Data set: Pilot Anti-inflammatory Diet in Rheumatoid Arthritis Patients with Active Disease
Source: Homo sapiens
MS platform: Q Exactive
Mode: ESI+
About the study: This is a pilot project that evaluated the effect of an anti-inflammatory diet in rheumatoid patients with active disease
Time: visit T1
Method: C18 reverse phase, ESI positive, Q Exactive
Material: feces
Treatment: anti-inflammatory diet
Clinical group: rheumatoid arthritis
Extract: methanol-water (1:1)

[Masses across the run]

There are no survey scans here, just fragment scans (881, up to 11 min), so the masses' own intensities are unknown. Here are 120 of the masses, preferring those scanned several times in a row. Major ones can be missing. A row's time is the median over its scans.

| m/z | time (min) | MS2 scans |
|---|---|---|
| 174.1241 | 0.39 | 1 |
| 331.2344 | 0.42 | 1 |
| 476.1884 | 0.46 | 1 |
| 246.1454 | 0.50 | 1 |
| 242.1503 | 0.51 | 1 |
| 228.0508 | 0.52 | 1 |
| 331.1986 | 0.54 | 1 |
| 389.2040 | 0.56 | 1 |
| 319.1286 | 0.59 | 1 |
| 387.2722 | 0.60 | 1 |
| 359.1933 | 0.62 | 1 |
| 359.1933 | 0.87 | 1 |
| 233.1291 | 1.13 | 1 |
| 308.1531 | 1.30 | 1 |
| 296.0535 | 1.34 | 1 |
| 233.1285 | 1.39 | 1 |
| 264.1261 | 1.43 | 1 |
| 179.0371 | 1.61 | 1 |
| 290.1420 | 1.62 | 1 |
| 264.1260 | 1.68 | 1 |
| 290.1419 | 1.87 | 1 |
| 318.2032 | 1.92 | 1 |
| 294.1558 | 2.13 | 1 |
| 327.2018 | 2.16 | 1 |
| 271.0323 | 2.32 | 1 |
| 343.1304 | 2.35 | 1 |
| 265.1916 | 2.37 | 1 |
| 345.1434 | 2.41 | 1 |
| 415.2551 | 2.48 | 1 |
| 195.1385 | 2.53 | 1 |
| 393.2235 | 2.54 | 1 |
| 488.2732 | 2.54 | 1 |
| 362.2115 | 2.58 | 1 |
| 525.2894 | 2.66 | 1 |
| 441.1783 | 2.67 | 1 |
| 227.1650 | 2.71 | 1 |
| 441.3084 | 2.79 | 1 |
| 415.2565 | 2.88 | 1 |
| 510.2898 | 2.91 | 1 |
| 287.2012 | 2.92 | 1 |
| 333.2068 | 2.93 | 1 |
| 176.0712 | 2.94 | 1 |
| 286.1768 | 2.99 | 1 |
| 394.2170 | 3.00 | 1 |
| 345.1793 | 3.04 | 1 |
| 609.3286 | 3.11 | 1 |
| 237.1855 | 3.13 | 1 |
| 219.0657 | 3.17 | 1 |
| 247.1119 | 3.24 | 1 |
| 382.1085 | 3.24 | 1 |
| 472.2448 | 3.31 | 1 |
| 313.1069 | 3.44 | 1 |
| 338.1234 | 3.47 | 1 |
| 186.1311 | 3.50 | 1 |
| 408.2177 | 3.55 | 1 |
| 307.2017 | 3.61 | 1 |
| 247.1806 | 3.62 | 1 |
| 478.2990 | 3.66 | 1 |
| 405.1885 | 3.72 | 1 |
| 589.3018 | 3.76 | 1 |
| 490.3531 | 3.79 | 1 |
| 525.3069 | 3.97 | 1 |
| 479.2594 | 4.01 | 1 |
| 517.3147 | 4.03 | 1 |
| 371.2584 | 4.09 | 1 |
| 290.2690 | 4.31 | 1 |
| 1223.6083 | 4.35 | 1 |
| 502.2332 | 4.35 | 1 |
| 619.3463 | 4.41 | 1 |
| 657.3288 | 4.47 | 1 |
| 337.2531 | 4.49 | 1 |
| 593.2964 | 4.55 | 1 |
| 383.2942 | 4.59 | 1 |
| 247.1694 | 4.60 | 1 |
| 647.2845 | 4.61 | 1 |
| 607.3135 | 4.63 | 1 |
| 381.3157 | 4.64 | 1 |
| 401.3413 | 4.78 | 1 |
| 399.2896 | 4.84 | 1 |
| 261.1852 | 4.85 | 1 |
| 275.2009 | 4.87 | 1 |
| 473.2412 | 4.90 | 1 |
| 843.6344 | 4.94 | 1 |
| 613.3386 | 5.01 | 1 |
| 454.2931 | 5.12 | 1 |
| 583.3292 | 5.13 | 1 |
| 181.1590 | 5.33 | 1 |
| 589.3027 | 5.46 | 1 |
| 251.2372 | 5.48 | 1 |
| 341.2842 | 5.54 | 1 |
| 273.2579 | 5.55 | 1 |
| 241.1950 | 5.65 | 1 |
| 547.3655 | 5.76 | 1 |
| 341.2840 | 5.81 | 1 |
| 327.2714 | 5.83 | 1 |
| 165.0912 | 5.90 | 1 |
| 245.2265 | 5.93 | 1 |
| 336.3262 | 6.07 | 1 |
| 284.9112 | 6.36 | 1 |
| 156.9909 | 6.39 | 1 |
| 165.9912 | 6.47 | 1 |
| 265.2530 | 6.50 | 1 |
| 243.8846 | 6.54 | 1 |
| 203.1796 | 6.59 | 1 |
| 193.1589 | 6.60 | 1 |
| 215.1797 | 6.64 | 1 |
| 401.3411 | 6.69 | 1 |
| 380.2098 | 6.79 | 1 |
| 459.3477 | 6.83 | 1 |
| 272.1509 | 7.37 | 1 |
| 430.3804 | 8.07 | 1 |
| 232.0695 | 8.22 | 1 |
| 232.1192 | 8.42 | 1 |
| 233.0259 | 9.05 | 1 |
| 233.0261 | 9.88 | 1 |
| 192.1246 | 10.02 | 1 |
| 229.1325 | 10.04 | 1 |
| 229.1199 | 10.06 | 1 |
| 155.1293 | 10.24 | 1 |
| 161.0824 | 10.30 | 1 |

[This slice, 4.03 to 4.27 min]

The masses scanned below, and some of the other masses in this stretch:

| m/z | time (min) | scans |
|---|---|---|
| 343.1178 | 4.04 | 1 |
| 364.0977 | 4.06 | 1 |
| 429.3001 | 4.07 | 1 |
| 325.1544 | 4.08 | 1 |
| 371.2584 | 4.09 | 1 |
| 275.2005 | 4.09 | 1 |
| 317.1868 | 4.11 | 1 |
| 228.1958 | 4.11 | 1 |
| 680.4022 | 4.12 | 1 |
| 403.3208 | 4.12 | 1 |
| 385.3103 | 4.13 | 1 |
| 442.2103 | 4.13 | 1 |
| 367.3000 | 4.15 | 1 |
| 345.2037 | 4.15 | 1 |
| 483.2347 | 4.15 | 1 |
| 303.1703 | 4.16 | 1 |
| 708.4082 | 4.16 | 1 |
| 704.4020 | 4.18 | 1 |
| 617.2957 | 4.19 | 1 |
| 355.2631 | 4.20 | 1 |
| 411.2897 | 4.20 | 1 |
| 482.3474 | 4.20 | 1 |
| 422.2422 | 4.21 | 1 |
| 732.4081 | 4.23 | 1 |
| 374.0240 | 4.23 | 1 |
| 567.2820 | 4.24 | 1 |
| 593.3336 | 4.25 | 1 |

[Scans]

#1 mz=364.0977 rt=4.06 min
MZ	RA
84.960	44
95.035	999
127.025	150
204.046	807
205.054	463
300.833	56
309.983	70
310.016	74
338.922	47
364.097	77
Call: Formula candidates: C17H14N7OS+ 0.29. Low-mass fragments fit 95.035 C3H3N4+.

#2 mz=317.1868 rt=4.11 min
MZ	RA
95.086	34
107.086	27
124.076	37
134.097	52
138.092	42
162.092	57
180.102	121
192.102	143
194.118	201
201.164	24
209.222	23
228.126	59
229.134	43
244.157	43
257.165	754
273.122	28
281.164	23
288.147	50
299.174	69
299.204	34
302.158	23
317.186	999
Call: Likely formula C18H24N2O3 ([M+H]+, ion C18H25N2O3+).
Assigned peaks: 95.086 = C7H11+; 124.076 = C7H10NO+; 134.097 = C9H12N+; 138.092 = C8H12NO+; 162.092 = C10H12NO+; 180.102 = C10H14NO2+; 192.102 = C11H14NO2+; 194.118 = C11H16NO2+; 229.134 = C14H17N2O+; 257.165 = C16H21N2O+; 317.186 = C18H25N2O3+ precursor

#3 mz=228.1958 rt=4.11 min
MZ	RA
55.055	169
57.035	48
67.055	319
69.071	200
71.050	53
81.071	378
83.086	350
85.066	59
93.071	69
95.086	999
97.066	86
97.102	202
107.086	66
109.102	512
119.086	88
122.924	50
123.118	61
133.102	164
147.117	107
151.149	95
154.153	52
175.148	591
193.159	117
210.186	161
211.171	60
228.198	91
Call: Ion formula C13H26NO2+; adduct and structure open.
Assigned peaks: 55.055 = C4H7+; 67.055 = C5H7+; 69.071 = C5H9+; 71.050 = C4H7O+; 81.071 = C6H9+; 83.086 = C6H11+; 93.071 = C7H9+; 95.086 = C7H11+; 97.066 = C6H9O+; 97.102 = C7H13+; 107.086 = C8H11+; 109.102 = C8H13+; 119.086 = C9H11+; 123.118 = C9H15+; 133.102 = C10H13+; 147.117 = C11H15+; 151.149 = C11H19+; 175.148 = C13H19+; 193.159 = C13H21O+; 210.186 = C13H24NO+; 211.171 = C13H23O2+; 228.198 = C13H26NO2+ precursor

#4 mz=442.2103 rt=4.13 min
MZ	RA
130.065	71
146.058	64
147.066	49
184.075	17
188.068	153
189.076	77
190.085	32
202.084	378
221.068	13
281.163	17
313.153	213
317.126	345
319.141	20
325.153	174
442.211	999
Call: Likely formula C25H29N3O3 ([M+Na]+, ion C25H29N3NaO3+).
Assigned peaks: 130.065 = C9H8N+; 146.058 = C7H9NNaO+; 188.068 = C9H11NNaO2+; 189.076 = C9H12NNaO2+•; 190.085 = C9H13NNaO2+; 202.084 = C10H13NNaO2+; 281.163 = C16H22N2NaO+; 313.153 = C16H22N2NaO3+; 317.126 = C18H18N2NaO2+; 319.141 = C18H20N2NaO2+; 325.153 = C17H22N2NaO3+; 442.211 = C25H29N3NaO3+ precursor

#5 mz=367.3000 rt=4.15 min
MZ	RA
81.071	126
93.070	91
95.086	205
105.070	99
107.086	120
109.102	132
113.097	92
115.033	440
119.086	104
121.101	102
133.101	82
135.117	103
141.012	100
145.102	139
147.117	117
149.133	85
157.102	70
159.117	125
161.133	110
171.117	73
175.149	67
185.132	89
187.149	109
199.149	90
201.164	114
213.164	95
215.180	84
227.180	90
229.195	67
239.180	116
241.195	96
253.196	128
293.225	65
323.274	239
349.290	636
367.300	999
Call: Ion formula C26H39O+; adduct and structure open.
Ranked candidates for C26H42O3 [M+H-2H2O]+: CCC(=O)CCC(C)C1CCC2C3C(O)C=C4CC(O)CCC4(C)C3CCC12C (in silico), p=11%; CC12CCC(O)CC1=CCC1C2CCC2(C)C(CCCC3(O)CCOC3)CCC12, p=5%; C=CC(=O)CCC(C)C1CCC2C3CC(O)C4CC(O)CCC4(C)C3CCC12C (in silico), p=3%; not listed, p=81%
Assigned peaks: 81.071 = C6H9+; 93.070 = C7H9+; 95.086 = C7H11+; 105.070 = C8H9+; 107.086 = C8H11+; 109.102 = C8H13+; 113.097 = C7H13O+; 119.086 = C9H11+; 121.101 = C9H13+; 133.101 = C10H13+; 135.117 = C10H15+; 145.102 = C11H13+; 147.117 = C11H15+; 149.133 = C11H17+; 157.102 = C12H13+; 159.117 = C12H15+; 161.133 = C12H17+; 171.117 = C13H15+; 175.149 = C13H19+; 185.132 = C14H17+; 187.149 = C14H19+; 199.149 = C15H19+; 201.164 = C15H21+; 213.164 = C16H21+; 215.180 = C16H23+; 227.180 = C17H23+; 229.195 = C17H25+; 239.180 = C18H23+; 241.195 = C18H25+; 253.196 = C19H25+; 323.274 = C24H35+; 349.290 = C26H37+; 367.300 = C26H39O+ precursor

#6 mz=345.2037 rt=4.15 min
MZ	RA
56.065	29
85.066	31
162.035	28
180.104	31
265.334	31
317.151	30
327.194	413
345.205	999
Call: Formula candidates: C16H29N2O6+ 0.13. Mass differences fit H2O to 327.194. Low-mass fragments fit 85.066 C5H9O+.

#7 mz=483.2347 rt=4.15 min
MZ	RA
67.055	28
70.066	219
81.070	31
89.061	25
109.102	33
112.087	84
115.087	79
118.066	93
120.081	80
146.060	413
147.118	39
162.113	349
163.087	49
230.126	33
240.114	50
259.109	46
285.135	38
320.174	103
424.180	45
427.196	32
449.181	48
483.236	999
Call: Ion formula probably C27H32N4NaO3+. This ion alone may not settle the call.
Assigned peaks: 67.055 = C5H7+; 70.066 = C4H8N+; 81.070 = C6H9+; 109.102 = C8H13+; 112.087 = C5H10N3+; 115.087 = C5H11N2O+; 118.066 = C8H8N+; 120.081 = C8H10N+; 146.060 = C9H8NO+; 147.118 = C11H15+; 162.113 = C7H16NO3+; 163.087 = C9H11N2O+; 230.126 = C11H17N3NaO+; 240.114 = C14H14N3O+; 259.109 = C14H15N2O3+; 285.135 = C15H17N4O2+; 320.174 = C18H23N3NaO+; 483.236 = C27H32N4NaO3+ precursor

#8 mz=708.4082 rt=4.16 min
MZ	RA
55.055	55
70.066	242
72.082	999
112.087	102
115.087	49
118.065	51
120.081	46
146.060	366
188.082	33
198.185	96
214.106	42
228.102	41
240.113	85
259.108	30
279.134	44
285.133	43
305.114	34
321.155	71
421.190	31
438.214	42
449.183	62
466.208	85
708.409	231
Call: Low-mass fragments fit 118.065 C8H8N+, 72.082 C4H10N+, 70.066 C4H8N+, 55.055 C4H7+. Commonly read as 70.066 (proline immonium), though other structures fit.

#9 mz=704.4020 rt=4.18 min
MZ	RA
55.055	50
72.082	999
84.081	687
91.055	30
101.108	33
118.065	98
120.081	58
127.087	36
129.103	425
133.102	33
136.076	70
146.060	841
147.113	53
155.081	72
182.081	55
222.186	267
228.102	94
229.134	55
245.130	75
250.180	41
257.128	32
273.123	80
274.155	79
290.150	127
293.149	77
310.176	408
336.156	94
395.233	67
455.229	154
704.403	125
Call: Ion formula probably C39H54N5O7+.
Assigned peaks: 55.055 = C4H7+; 72.082 = C4H10N+; 84.081 = C5H10N+; 118.065 = C8H8N+; 120.081 = C8H10N+; 129.103 = C6H13N2O+; 136.076 = C8H10NO+; 146.060 = C9H8NO+; 147.113 = C6H15N2O2+; 155.081 = C7H11N2O2+; 182.081 = C9H12NO3+; 222.186 = C14H24NO+; 228.102 = C14H14NO2+; 229.134 = C14H17N2O+; 245.130 = C14H17N2O2+; 250.180 = C15H24NO2+; 274.155 = C15H20N3O2+; 290.150 = C15H20N3O3+; 293.149 = C15H21N2O4+; 310.176 = C15H24N3O4+; 336.156 = C16H22N3O5+; 395.233 = C24H31N2O3+; 455.229 = C24H31N4O5+; 704.403 = C39H54N5O7+ precursor

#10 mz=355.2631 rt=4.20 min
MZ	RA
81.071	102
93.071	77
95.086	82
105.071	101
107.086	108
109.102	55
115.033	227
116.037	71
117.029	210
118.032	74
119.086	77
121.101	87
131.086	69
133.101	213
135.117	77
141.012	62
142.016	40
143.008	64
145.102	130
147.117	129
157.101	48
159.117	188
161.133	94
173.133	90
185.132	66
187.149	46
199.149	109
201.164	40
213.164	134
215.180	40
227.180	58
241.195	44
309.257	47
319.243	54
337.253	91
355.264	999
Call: Ion formula C24H35O2+; adduct and structure open.
Ranked candidates for C24H38O4 [M+H-2H2O]+: Apocholic acid, CC(CCC(=O)O)C1CCC2=C3CCC4CC(O)CCC4(C)C3CC(O)C21C, p=11%; CC(CCC(=O)O)C1CCC2C3C(O)CC4CCC=CC4(C)C3CC(O)C12C, p=6%; not listed, p=83%
Assigned peaks: 81.071 = C6H9+; 93.071 = C7H9+; 95.086 = C7H11+; 105.071 = C8H9+; 107.086 = C8H11+; 109.102 = C8H13+; 119.086 = C9H11+; 121.101 = C9H13+; 131.086 = C10H11+; 133.101 = C10H13+; 135.117 = C10H15+; 145.102 = C11H13+; 147.117 = C11H15+; 157.101 = C12H13+; 159.117 = C12H15+; 161.133 = C12H17+; 173.133 = C13H17+; 185.132 = C14H17+; 187.149 = C14H19+; 199.149 = C15H19+; 201.164 = C15H21+; 213.164 = C16H21+; 215.180 = C16H23+; 227.180 = C17H23+; 241.195 = C18H25+; 309.257 = C23H33+; 319.243 = C24H31+; 337.253 = C24H33O+; 355.264 = C24H35O2+ precursor

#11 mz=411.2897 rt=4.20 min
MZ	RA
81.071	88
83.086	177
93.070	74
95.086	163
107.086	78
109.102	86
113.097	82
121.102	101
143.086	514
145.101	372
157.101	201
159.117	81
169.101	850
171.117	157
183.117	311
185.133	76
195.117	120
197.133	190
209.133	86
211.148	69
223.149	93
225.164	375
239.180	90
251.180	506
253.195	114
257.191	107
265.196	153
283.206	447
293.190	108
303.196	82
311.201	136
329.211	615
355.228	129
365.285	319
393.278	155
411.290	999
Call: Ion formula C27H39O3+; adduct and structure open.
Assigned peaks: 81.071 = C6H9+; 83.086 = C6H11+; 93.070 = C7H9+; 95.086 = C7H11+; 107.086 = C8H11+; 109.102 = C8H13+; 113.097 = C7H13O+; 121.102 = C9H13+; 143.086 = C11H11+; 145.101 = C11H13+; 157.101 = C12H13+; 159.117 = C12H15+; 169.101 = C13H13+; 171.117 = C13H15+; 183.117 = C14H15+; 185.133 = C14H17+; 195.117 = C15H15+; 197.133 = C15H17+; 209.133 = C16H17+; 211.148 = C16H19+; 223.149 = C17H19+; 225.164 = C17H21+; 239.180 = C18H23+; 251.180 = C19H23+; 253.195 = C19H25+; 257.191 = C18H25O+; 265.196 = C20H25+; 283.206 = C20H27O+; 293.190 = C21H25O+; 303.196 = C19H27O3+; 311.201 = C21H27O2+; 329.211 = C21H29O3+; 355.228 = C23H31O3+; 365.285 = C26H37O+; 393.278 = C27H37O2+; 411.290 = C27H39O3+ precursor

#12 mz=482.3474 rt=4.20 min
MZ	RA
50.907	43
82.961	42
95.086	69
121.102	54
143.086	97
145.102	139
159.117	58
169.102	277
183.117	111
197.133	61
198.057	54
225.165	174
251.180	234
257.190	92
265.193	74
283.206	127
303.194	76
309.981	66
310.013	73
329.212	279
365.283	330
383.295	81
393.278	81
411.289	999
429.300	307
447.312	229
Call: Likely formula C27H44O6 ([M+NH4]+, ion C27H48NO6+). Class: Steroids and steroid derivatives.
Ranked candidates for C27H44O6 [M+NH4]+: Ecdysone, CC(C(O)CCC(C)(C)O)C1CCC2(O)C3=CC(=O)C4CC(O)C(O)CC4(C)C3CCC12C, p=15%; Ponasterone A, CC(C)CCC(O)C(C)(O)C1CCC2(O)C3=CC(=O)C4CC(O)C(O)CC4(C)C3CCC12C, p=8%; CC(=CCCC(C)C1CCC2C3C(O)CC4CC(O)CC(O)C4(C)C3CC(O)C12C)C(=O)O, p=3%; not listed, p=74%
Assigned peaks: 95.086 = C7H11+; 121.102 = C9H13+; 143.086 = C11H11+; 145.102 = C11H13+; 159.117 = C12H15+; 169.102 = C13H13+; 183.117 = C14H15+; 197.133 = C15H17+; 225.165 = C17H21+; 251.180 = C19H23+; 257.190 = C18H25O+; 365.283 = C26H37O+; 383.295 = C26H39O2+; 411.289 = C27H39O3+; 429.300 = C27H41O4+; 447.312 = C27H43O5+

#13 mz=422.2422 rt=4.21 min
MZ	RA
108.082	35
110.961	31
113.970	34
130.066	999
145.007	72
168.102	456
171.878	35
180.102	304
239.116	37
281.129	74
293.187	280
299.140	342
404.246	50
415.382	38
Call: Likely formula C25H31N3O3 ([M+H]+, ion C25H32N3O3+).
Assigned peaks: 130.066 = C9H8N+; 168.102 = C9H14NO2+; 180.102 = C10H14NO2+; 281.129 = C17H17N2O2+; 293.187 = C16H25N2O3+; 299.140 = C17H19N2O3+

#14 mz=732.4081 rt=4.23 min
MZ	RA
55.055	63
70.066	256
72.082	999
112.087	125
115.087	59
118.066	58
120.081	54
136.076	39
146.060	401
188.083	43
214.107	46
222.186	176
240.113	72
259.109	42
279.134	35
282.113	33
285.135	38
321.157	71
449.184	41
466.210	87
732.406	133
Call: Formula candidates: C38H58N3O11+ 0.08. Low-mass fragments fit 120.081 C8H10N+, 118.066 C8H8N+, 115.087 C5H11N2O+, 112.087 C5H10N3+, 72.082 C4H10N+, 70.066 C4H8N+, 55.055 C4H7+. Commonly read as 70.066 (proline immonium), though other structures fit.

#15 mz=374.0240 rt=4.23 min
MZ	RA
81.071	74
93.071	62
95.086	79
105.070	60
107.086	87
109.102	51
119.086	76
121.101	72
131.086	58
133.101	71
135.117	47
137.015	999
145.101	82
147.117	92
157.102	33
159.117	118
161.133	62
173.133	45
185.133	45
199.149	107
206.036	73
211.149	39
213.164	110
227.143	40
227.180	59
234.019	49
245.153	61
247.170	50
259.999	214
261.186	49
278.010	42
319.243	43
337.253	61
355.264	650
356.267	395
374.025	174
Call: Ion formula C14H13N3NaO4S2+; adduct and structure open. A better scan would help confirm this.

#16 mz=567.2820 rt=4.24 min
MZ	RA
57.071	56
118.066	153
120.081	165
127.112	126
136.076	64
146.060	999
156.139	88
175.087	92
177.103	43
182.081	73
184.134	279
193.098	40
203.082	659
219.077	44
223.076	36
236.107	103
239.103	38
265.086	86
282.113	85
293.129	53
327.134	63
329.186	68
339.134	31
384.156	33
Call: Ion formula probably C30H39N4O7+.
Assigned peaks: 57.071 = C4H9+; 118.066 = C8H8N+; 120.081 = C8H10N+; 127.112 = C8H15O+; 136.076 = C8H10NO+; 146.060 = C9H8NO+; 156.139 = C9H18NO+; 175.087 = C10H11N2O+; 177.103 = C10H13N2O+; 182.081 = C9H12NO3+; 184.134 = C10H18NO2+; 203.082 = C11H11N2O2+; 219.077 = C11H11N2O3+; 236.107 = C16H14NO+; 265.086 = C17H13O3+; 282.113 = C17H16NO3+; 293.129 = C18H17N2O2+; 327.134 = C18H19N2O4+; 329.186 = C19H25N2O3+

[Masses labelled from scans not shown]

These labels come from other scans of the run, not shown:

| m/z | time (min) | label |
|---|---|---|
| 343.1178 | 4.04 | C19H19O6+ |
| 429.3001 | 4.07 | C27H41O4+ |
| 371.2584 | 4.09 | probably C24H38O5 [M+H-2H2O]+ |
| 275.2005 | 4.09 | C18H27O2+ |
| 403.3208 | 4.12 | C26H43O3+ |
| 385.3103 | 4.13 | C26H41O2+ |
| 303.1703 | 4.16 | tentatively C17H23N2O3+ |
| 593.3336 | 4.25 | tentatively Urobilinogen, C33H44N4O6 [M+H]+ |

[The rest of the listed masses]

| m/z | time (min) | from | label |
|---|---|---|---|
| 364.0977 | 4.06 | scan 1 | unknown |
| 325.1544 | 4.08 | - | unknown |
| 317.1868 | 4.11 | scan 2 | probably C18H24N2O3 [M+H]+ |
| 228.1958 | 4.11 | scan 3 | C13H26NO2+ |
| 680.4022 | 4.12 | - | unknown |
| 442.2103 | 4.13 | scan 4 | probably C25H29N3O3 [M+Na]+ |
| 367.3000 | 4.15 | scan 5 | C26H39O+ |
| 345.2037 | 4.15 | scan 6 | unknown |
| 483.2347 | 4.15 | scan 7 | tentatively C27H32N4NaO3+ |
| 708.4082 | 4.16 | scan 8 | unknown |
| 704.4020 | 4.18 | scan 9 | tentatively C39H54N5O7+ |
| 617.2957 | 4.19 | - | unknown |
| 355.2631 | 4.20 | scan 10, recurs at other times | C24H35O2+ (perhaps background, or a peak's tail) |
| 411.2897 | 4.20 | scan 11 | C27H39O3+ |
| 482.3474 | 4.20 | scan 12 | probably C27H44O6 [M+NH4]+ |
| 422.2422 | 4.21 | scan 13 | probably C25H31N3O3 [M+H]+ |
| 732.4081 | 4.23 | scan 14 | unknown |
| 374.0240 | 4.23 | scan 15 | probably C14H13N3NaO4S2+ |
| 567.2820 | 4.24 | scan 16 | tentatively C30H39N4O7+ |